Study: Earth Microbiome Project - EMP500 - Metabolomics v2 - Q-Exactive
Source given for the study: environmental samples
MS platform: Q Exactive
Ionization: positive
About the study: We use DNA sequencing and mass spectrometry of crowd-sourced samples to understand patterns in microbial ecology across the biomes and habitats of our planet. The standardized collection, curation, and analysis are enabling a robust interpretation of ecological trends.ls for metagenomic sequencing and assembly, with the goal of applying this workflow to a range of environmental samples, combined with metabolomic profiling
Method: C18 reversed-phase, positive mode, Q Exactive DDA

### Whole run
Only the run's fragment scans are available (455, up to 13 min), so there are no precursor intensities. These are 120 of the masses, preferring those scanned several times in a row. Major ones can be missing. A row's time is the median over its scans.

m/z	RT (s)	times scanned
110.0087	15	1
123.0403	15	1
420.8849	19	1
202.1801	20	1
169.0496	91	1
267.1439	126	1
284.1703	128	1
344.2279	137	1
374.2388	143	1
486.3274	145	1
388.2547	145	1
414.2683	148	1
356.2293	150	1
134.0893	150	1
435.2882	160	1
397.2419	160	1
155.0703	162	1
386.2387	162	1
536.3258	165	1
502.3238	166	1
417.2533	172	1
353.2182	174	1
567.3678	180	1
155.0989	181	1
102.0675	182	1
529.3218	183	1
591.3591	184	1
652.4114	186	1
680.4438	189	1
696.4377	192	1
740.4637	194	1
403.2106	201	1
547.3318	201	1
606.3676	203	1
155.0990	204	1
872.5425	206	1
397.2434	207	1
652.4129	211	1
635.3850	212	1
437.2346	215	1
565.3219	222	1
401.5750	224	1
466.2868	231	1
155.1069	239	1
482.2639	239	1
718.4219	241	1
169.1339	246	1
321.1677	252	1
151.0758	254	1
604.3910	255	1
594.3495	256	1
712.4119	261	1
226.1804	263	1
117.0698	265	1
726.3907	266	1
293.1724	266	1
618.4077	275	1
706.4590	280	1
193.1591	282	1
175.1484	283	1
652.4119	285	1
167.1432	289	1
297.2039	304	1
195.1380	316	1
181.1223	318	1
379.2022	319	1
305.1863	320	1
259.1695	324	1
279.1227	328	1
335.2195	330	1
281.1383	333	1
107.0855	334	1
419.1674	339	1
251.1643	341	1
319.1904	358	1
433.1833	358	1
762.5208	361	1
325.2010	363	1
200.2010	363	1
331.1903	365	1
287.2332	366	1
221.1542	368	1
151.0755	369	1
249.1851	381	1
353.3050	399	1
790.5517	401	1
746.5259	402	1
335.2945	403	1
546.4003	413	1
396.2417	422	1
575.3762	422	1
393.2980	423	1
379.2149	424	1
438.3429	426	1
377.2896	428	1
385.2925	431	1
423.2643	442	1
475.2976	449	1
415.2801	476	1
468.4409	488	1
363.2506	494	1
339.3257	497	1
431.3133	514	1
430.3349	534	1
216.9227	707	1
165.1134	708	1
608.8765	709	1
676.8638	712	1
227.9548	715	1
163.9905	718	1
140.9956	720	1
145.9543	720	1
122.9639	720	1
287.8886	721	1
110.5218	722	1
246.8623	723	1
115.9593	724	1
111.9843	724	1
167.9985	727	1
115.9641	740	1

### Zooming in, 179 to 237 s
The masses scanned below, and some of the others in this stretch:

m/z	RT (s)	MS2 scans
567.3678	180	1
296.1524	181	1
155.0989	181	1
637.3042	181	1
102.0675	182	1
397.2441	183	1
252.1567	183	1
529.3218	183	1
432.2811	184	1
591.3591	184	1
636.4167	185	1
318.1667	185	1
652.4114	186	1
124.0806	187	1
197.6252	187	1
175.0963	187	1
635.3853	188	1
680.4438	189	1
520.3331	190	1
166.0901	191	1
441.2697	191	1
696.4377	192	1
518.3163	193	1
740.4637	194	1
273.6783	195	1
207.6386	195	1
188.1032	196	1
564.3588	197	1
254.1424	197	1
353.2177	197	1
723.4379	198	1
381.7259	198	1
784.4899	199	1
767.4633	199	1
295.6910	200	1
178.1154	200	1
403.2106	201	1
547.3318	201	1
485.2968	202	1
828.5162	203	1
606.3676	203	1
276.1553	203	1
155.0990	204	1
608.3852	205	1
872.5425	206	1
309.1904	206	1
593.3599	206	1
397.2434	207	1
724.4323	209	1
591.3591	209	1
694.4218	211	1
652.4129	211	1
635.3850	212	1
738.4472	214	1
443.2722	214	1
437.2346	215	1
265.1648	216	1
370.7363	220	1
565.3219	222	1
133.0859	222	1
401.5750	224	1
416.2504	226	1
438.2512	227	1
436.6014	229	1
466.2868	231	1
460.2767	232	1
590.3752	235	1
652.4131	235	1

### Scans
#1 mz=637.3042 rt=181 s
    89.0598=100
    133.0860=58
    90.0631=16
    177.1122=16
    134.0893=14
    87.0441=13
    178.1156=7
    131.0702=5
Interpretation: Candidate ion formulas, none certain: C33H49O10S+ 0.13; C29H49O15+ 0.10. By mass alone: 89.0598 C4H9O2+, 87.0441 C4H7O2+.

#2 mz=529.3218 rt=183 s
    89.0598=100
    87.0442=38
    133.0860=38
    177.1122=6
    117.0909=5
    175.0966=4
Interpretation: Ion formula C24H49O12+; adduct and structure open.
Structure candidates, most likely first: dodecaethylene glycol, OCCOCCOCCOCCOCCOCCOCCOCCOCCOCCOCCOCCO as [M+H-H2O]+, p=0.25; C=COCCOCCOCCOCCOCCOCCOCCOCCOCCOCCOCCO as [M+H]+, p=0.23; CCOCCOCCOCCOCCOCCOCCOCCOCCOCCOCCC(=O)OC as [M+H]+, p=0.09; 18-Crown-6, C1COCCOCCOCCOCCOCCO1 as [2M+H]+, p=0.04; C1COCCOCCOCCOCCOCCOCCOCCOCCOCCOCCOCCO1 as [M+H]+, p=0.03; none of these, p=0.36

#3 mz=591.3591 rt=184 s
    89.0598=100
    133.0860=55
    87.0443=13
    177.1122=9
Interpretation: Putatively HO-PEG13-OH (C26H54O14, [M+H]+): OCCOCCOCCOCCOCCOCCOCCOCCOCCOCCOCCOCCOCCO

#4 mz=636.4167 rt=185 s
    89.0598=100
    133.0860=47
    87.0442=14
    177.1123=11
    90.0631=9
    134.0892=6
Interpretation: Ion C28H62NO14+, likely [M+NH4]+ of C28H58O14; structure open. Likely class: Organooxygen compounds.
Structure candidates for C28H58O14 [M+NH4]+, most likely first: CCOCCOCCOCCOCCOCCOCCOCCOCCOCCOCCOCCOCCOCCO, p=0.19; OCCOCCOCCOCCOCCOCCOCCCCOCCOCCOCCOCCOCCOCCO (in silico), p=0.13; none of these, p=0.68

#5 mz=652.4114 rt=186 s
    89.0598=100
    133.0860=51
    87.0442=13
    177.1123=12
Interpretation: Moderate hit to HO-PEG14-OH, OCCOCCOCCOCCOCCOCCOCCOCCOCCOCCOCCOCCOCCOCCO; C28H58O15 as [M+NH4]+. The formula is firmer than the structure.

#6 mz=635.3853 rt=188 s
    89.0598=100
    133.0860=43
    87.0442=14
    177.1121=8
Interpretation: Comes out with scan 5, and the two masses fit one molecule, C28H58O15, as [M+NH4]+ there and [M+H]+ here. [M+H]+ of C28H58O15, probably HO-PEG14-OH, OCCOCCOCCOCCOCCOCCOCCOCCOCCOCCOCCOCCOCCOCCO. Likely class: Organooxygen compounds.
Structure candidates for C28H58O15 [M+H]+, most likely first: HO-PEG14-OH, OCCOCCOCCOCCOCCOCCOCCOCCOCCOCCOCCOCCOCCOCCO, p=0.83; none of these, p=0.17

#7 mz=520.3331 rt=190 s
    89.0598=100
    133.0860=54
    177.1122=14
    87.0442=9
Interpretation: [M+NH4]+, C22H46O12, OCCOCCOCCOCCOCCOCCOCCOCCOCCOCCOCCO, undecaethylene glycol [level 2]. Belongs to Organooxygen compounds.

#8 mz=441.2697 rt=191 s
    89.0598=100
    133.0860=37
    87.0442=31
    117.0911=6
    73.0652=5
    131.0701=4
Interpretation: Ion formula C20H41O10+; adduct and structure open. Likely class: Organooxygen compounds.
Structure candidates, most likely first: decaethylene glycol, OCCOCCOCCOCCOCCOCCOCCOCCOCCOCCO as [M+H-H2O]+, p=0.20; CCOCCOCCOCCOCCOCCOCCOCCOCCC(=O)OC as [M+H]+, p=0.10; C=COCCOCCOCCOCCOCCOCCOCCOCCOCCO as [M+H]+ (in silico), p=0.07; 1,4,7,10,13,16,19,22,25,28-decaoxacyclotriacontane, C1COCCOCCOCCOCCOCCOCCOCCOCCOCCO1 as [M+H]+, p=0.05; none of these, p=0.58

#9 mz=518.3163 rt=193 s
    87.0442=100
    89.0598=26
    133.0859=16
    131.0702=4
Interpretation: Ion C22H48NO12+, likely [M+NH4]+ of C22H44O12; structure open. Likely class: Carboxylic acids and derivatives.
Structure candidates for C22H44O12 [M+NH4]+, most likely first: CC(=O)OCCOCCOCCOCCOCCOCCOCCOCCOCCOCCO (in silico), p=0.21; COC(=O)CCOCCOCCOCCOCCOCCOCCOCCOCCOCCO, p=0.03; none of these, p=0.76

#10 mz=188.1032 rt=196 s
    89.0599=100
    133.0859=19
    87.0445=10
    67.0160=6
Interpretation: Ion C7H14N3O3+, likely [M+H]+ of C7H13N3O3; structure open.

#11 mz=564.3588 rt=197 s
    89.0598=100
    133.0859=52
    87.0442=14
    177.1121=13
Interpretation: [M+NH4]+ of dodecaethylene glycol (C24H50O13); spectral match. OCCOCCOCCOCCOCCOCCOCCOCCOCCOCCOCCOCCO. Class: Organic oxygen compounds / Organooxygen compounds.

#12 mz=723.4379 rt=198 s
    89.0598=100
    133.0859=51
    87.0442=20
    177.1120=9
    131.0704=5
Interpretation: HO-PEG16-OH, OCCOCCOCCOCCOCCOCCOCCOCCOCCOCCOCCOCCOCCOCCOCCOCCO; C32H66O17, [M+H]+. No standard was run. Likely class: Organooxygen compounds.
Structure candidates for C32H66O17 [M+H]+, most likely first: HO-PEG16-OH, OCCOCCOCCOCCOCCOCCOCCOCCOCCOCCOCCOCCOCCOCCOCCOCCO, p=0.95; none of these, p=0.05

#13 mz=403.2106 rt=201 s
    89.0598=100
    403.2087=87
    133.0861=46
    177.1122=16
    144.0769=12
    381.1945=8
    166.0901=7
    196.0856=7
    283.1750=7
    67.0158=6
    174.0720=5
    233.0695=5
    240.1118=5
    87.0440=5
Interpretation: By mass alone: 144.0769 C5H10N3O2+, 89.0598 C4H9O2+.

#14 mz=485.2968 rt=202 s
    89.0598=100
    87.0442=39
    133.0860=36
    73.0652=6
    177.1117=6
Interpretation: Ion formula C22H45O11+; adduct and structure open.

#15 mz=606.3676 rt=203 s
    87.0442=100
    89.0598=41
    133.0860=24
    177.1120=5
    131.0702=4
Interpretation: Ion C26H56NO14+, likely [M+NH4]+ of C26H52O14; structure open. Likely class: Carboxylic acids and derivatives.
Structure candidates for C26H52O14 [M+NH4]+, most likely first: CC(=O)OCCOCCOCCOCCOCCOCCOCCOCCOCCOCCOCCOCCO (in silico), p=0.23; none of these, p=0.77

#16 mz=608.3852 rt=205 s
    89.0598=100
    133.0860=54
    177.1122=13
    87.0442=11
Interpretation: Level 3: C26H54O14 | [M+NH4]+ | HO-PEG13-OH or isomer | OCCOCCOCCOCCOCCOCCOCCOCCOCCOCCOCCOCCOCCO

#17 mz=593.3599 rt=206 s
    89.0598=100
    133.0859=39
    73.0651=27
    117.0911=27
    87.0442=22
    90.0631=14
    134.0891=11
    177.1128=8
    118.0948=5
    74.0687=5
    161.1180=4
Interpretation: By mass alone: 117.0911 C6H13O2+, 89.0598 C4H9O2+, 87.0442 C4H7O2+, 73.0651 C4H9O+.

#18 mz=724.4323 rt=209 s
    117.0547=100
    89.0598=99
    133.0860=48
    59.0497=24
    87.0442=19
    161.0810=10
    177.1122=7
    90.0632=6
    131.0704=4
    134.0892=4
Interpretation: Ion C31H66NO17+, likely [M+NH4]+ of C31H62O17; structure open. Likely class: Carboxylic acids and derivatives.
Structure candidates for C31H62O17 [M+NH4]+, most likely first: COC(=O)COCCOCCOCCOCCOCCOCCOCCOCCOCCOCCOCCOCCOCCOCCO, p=0.44; O=C(O)CCOCCOCCOCCOCCOCCOCCOCCOCCOCCOCCOCCOCCOCCOCCO, p=0.09; none of these, p=0.47

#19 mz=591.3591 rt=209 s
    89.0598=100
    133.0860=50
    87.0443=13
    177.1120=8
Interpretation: C26H54O14, seen as [M+H]+. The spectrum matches HO-PEG13-OH, OCCOCCOCCOCCOCCOCCOCCOCCOCCOCCOCCOCCOCCO (MSI level 2).

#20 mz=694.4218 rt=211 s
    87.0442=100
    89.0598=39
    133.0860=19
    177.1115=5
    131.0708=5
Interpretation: Ion C30H64NO16+, likely [M+NH4]+ of C30H60O16; structure open. Likely class: Organooxygen compounds.
Structure candidates for C30H60O16 [M+NH4]+, most likely first: CC(=O)OCCOCCOCCOCCOCCOCCOCCOCCOCCOCCOCCOCCOCCOCCO (in silico), p=0.18; none of these, p=0.82

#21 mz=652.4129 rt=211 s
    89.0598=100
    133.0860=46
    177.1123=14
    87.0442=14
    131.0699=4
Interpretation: [M+NH4]+ of C28H58O15. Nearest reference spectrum HO-PEG14-OH, OCCOCCOCCOCCOCCOCCOCCOCCOCCOCCOCCOCCOCCOCCO; the fit is partial, so an isomer is as likely.

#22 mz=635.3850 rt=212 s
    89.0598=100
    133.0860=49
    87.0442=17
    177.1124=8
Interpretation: Appears at about the same time as scan 21, and together they fit one molecule, C28H58O15, as [M+NH4]+ there and [M+H]+ here. [M+H]+ of C28H58O15, probably HO-PEG14-OH, OCCOCCOCCOCCOCCOCCOCCOCCOCCOCCOCCOCCOCCOCCO. Likely class: Organooxygen compounds.
Structure candidates for C28H58O15 [M+H]+, most likely first: HO-PEG14-OH, OCCOCCOCCOCCOCCOCCOCCOCCOCCOCCOCCOCCOCCOCCO, p=0.83; none of these, p=0.17

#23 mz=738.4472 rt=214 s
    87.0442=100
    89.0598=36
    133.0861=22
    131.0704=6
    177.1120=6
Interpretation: Ion C32H68NO17+, likely [M+NH4]+ of C32H64O17; structure open. Likely class: Organooxygen compounds.
Structure candidates for C32H64O17 [M+NH4]+, most likely first: CC(=O)OCCOCCOCCOCCOCCOCCOCCOCCOCCOCCOCCOCCOCCOCCOCCO, p=0.44; none of these, p=0.56

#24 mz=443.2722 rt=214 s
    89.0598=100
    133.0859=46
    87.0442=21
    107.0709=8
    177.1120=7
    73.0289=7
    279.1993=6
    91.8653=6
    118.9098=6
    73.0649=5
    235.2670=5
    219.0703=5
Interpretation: By mass alone: 107.0709 C4H11O3+, 89.0598 C4H9O2+, 87.0442 C4H7O2+, 73.0649 C4H9O+, 73.0289 C3H5O2+.

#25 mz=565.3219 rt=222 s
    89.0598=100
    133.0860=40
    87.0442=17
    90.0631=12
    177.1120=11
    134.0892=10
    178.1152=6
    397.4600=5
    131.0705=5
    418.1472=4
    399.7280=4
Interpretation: Candidate ion formulas, none certain: C27H49O12+ 0.44. By mass alone: 89.0598 C4H9O2+, 87.0442 C4H7O2+.

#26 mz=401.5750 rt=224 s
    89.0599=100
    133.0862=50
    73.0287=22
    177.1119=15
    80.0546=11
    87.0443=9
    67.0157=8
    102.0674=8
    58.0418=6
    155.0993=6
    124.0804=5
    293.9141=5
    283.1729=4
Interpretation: By mass alone: 89.0599 C4H9O2+, 87.0443 C4H7O2+, 73.0287 C3H5O2+.

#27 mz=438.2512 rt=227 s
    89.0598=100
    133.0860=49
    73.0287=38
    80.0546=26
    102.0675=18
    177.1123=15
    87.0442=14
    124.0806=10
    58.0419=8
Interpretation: By mass alone: 89.0598 C4H9O2+, 87.0442 C4H7O2+, 73.0287 C3H5O2+.

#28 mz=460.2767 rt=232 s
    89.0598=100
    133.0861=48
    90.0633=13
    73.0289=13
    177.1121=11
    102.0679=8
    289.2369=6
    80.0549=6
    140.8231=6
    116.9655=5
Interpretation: Ion C19H42NO11+, likely [M+NH4]+ of C19H38O11; structure open. Likely class: Carboxylic acids and derivatives.
Structure candidates for C19H38O11 [M+NH4]+, most likely first: O=COCCOCCOCCOCCOCCOCCOCCOCCOCCO (in silico), p=0.21; none of these, p=0.79

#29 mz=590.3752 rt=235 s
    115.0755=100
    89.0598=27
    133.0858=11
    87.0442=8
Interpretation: Ion C26H56NO13+, likely [M+NH4]+ of C26H52O13; structure open.
Structure candidates for C26H52O13 [M+NH4]+, most likely first: CCCC(=O)OCCOCCOCCOCCOCCOCCOCCOCCOCCOCCOCCO, p=0.34; C=COCCOCCOCCOCCOCCOCCOCCOCCOCCOCCOCCOCCO, p=0.09; CC(C)C(=O)OCCOCCOCCOCCOCCOCCOCCOCCOCCOCCOCCO (in silico), p=0.04; none of these, p=0.53

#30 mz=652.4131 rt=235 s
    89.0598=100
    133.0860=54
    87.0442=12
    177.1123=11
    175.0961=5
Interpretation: [M+NH4]+ of C28H58O15, probably HO-PEG14-OH, OCCOCCOCCOCCOCCOCCOCCOCCOCCOCCOCCOCCOCCOCCO. Likely class: Organooxygen compounds.
Structure candidates for C28H58O15 [M+NH4]+, most likely first: HO-PEG14-OH, OCCOCCOCCOCCOCCOCCOCCOCCOCCOCCOCCOCCOCCOCCO, p=0.85; none of these, p=0.15

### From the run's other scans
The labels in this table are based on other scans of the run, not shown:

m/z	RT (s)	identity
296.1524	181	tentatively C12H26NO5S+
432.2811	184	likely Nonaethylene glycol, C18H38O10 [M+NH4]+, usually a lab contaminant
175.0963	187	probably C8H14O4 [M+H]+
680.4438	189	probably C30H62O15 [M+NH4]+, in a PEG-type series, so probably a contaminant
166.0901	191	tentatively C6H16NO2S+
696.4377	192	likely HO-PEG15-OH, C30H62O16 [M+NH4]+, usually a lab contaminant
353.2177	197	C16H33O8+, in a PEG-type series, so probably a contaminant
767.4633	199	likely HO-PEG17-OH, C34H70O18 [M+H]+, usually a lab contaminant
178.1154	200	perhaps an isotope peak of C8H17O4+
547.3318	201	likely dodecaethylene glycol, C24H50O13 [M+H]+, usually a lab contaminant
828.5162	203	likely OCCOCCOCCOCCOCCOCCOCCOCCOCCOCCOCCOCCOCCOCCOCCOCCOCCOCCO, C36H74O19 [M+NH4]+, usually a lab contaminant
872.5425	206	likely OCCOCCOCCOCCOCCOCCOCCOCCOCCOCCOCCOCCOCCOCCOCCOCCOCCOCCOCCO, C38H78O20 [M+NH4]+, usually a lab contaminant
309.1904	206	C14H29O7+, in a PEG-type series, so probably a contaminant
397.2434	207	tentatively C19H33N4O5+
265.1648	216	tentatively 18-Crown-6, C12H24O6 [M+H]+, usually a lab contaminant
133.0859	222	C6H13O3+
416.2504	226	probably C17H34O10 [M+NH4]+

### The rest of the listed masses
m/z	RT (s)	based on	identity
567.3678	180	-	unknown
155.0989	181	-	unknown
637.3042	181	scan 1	unknown
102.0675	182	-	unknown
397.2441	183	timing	probably [M+H-H2O]+ of the molecule that gives 432.2811 (likely Nonaethylene glycol), usually a lab contaminant
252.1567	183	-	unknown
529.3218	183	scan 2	C24H49O12+, in a PEG-type series, so probably a contaminant
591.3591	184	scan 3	putatively HO-PEG13-OH, C26H54O14 [M+H]+, usually a lab contaminant
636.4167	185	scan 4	probably C28H58O14 [M+NH4]+, in a PEG-type series, so probably a contaminant
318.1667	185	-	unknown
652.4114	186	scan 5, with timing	probably [M+NH4]+ of the molecule that gives 635.3853 (likely HO-PEG14-OH), usually a lab contaminant
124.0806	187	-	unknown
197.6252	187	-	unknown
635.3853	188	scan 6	likely HO-PEG14-OH, C28H58O15 [M+H]+, usually a lab contaminant
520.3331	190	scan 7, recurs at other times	putatively undecaethylene glycol, C22H46O12 [M+NH4]+, usually a lab contaminant (perhaps background, or a peak's tail)
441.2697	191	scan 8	C20H41O10+, in a PEG-type series, so probably a contaminant
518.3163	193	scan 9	probably C22H44O12 [M+NH4]+
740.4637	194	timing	probably [M+NH4]+ of the molecule that gives 723.4379 (HO-PEG16-OH), usually a lab contaminant
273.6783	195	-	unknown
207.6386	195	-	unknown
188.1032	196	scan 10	probably C7H13N3O3 [M+H]+
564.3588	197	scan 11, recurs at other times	putatively dodecaethylene glycol, C24H50O13 [M+NH4]+, usually a lab contaminant (perhaps background, or a peak's tail)
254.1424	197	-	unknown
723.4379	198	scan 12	HO-PEG16-OH, C32H66O17 [M+H]+, usually a lab contaminant
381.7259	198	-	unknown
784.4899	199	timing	probably [M+NH4]+ of the molecule that gives 767.4633 (likely HO-PEG17-OH), usually a lab contaminant
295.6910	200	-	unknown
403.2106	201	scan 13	unknown
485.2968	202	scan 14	C22H45O11+, in a PEG-type series, so probably a contaminant
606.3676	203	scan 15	probably C26H52O14 [M+NH4]+
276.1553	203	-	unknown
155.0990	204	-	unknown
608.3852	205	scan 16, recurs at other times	tentatively HO-PEG13-OH or an isomer, C26H54O14 [M+NH4]+, usually a lab contaminant (perhaps background, or a peak's tail)
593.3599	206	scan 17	unknown
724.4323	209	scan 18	probably C31H62O17 [M+NH4]+
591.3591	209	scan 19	putatively HO-PEG13-OH, C26H54O14 [M+H]+, usually a lab contaminant
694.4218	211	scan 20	probably C30H60O16 [M+NH4]+
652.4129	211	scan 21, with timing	probably [M+NH4]+ of the molecule that gives 635.3850 (likely HO-PEG14-OH), usually a lab contaminant
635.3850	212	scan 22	likely HO-PEG14-OH, C28H58O15 [M+H]+, usually a lab contaminant
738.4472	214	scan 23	probably C32H64O17 [M+NH4]+
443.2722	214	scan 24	unknown
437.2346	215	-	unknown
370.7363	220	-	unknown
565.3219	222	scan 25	unknown
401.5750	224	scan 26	unknown
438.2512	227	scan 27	unknown
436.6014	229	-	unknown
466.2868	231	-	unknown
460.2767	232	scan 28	probably C19H38O11 [M+NH4]+
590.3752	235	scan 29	probably C26H52O13 [M+NH4]+
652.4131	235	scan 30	likely HO-PEG14-OH, C28H58O15 [M+NH4]+, usually a lab contaminant

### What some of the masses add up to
- At 184 s, 2 masses probably come from one molecule, likely Nonaethylene glycol (C18H38O10), usually a lab contaminant: 432.2811 [M+NH4]+ and 397.2441 [M+H-H2O]+.
- At 188 s, 2 masses probably come from one molecule, likely HO-PEG14-OH (C28H58O15), usually a lab contaminant: 635.3853 [M+H]+ and 652.4114 [M+NH4]+.
- At 198 s, 2 masses probably come from one molecule, HO-PEG16-OH (C32H66O17), usually a lab contaminant: 723.4379 [M+H]+ and 740.4637 [M+NH4]+.
- At 199 s, 2 masses probably come from one molecule, likely HO-PEG17-OH (C34H70O18), usually a lab contaminant: 767.4633 [M+H]+ and 784.4899 [M+NH4]+.
- At 212 s, 2 masses probably come from one molecule, likely HO-PEG14-OH (C28H58O15), usually a lab contaminant: 635.3850 [M+H]+ and 652.4129 [M+NH4]+.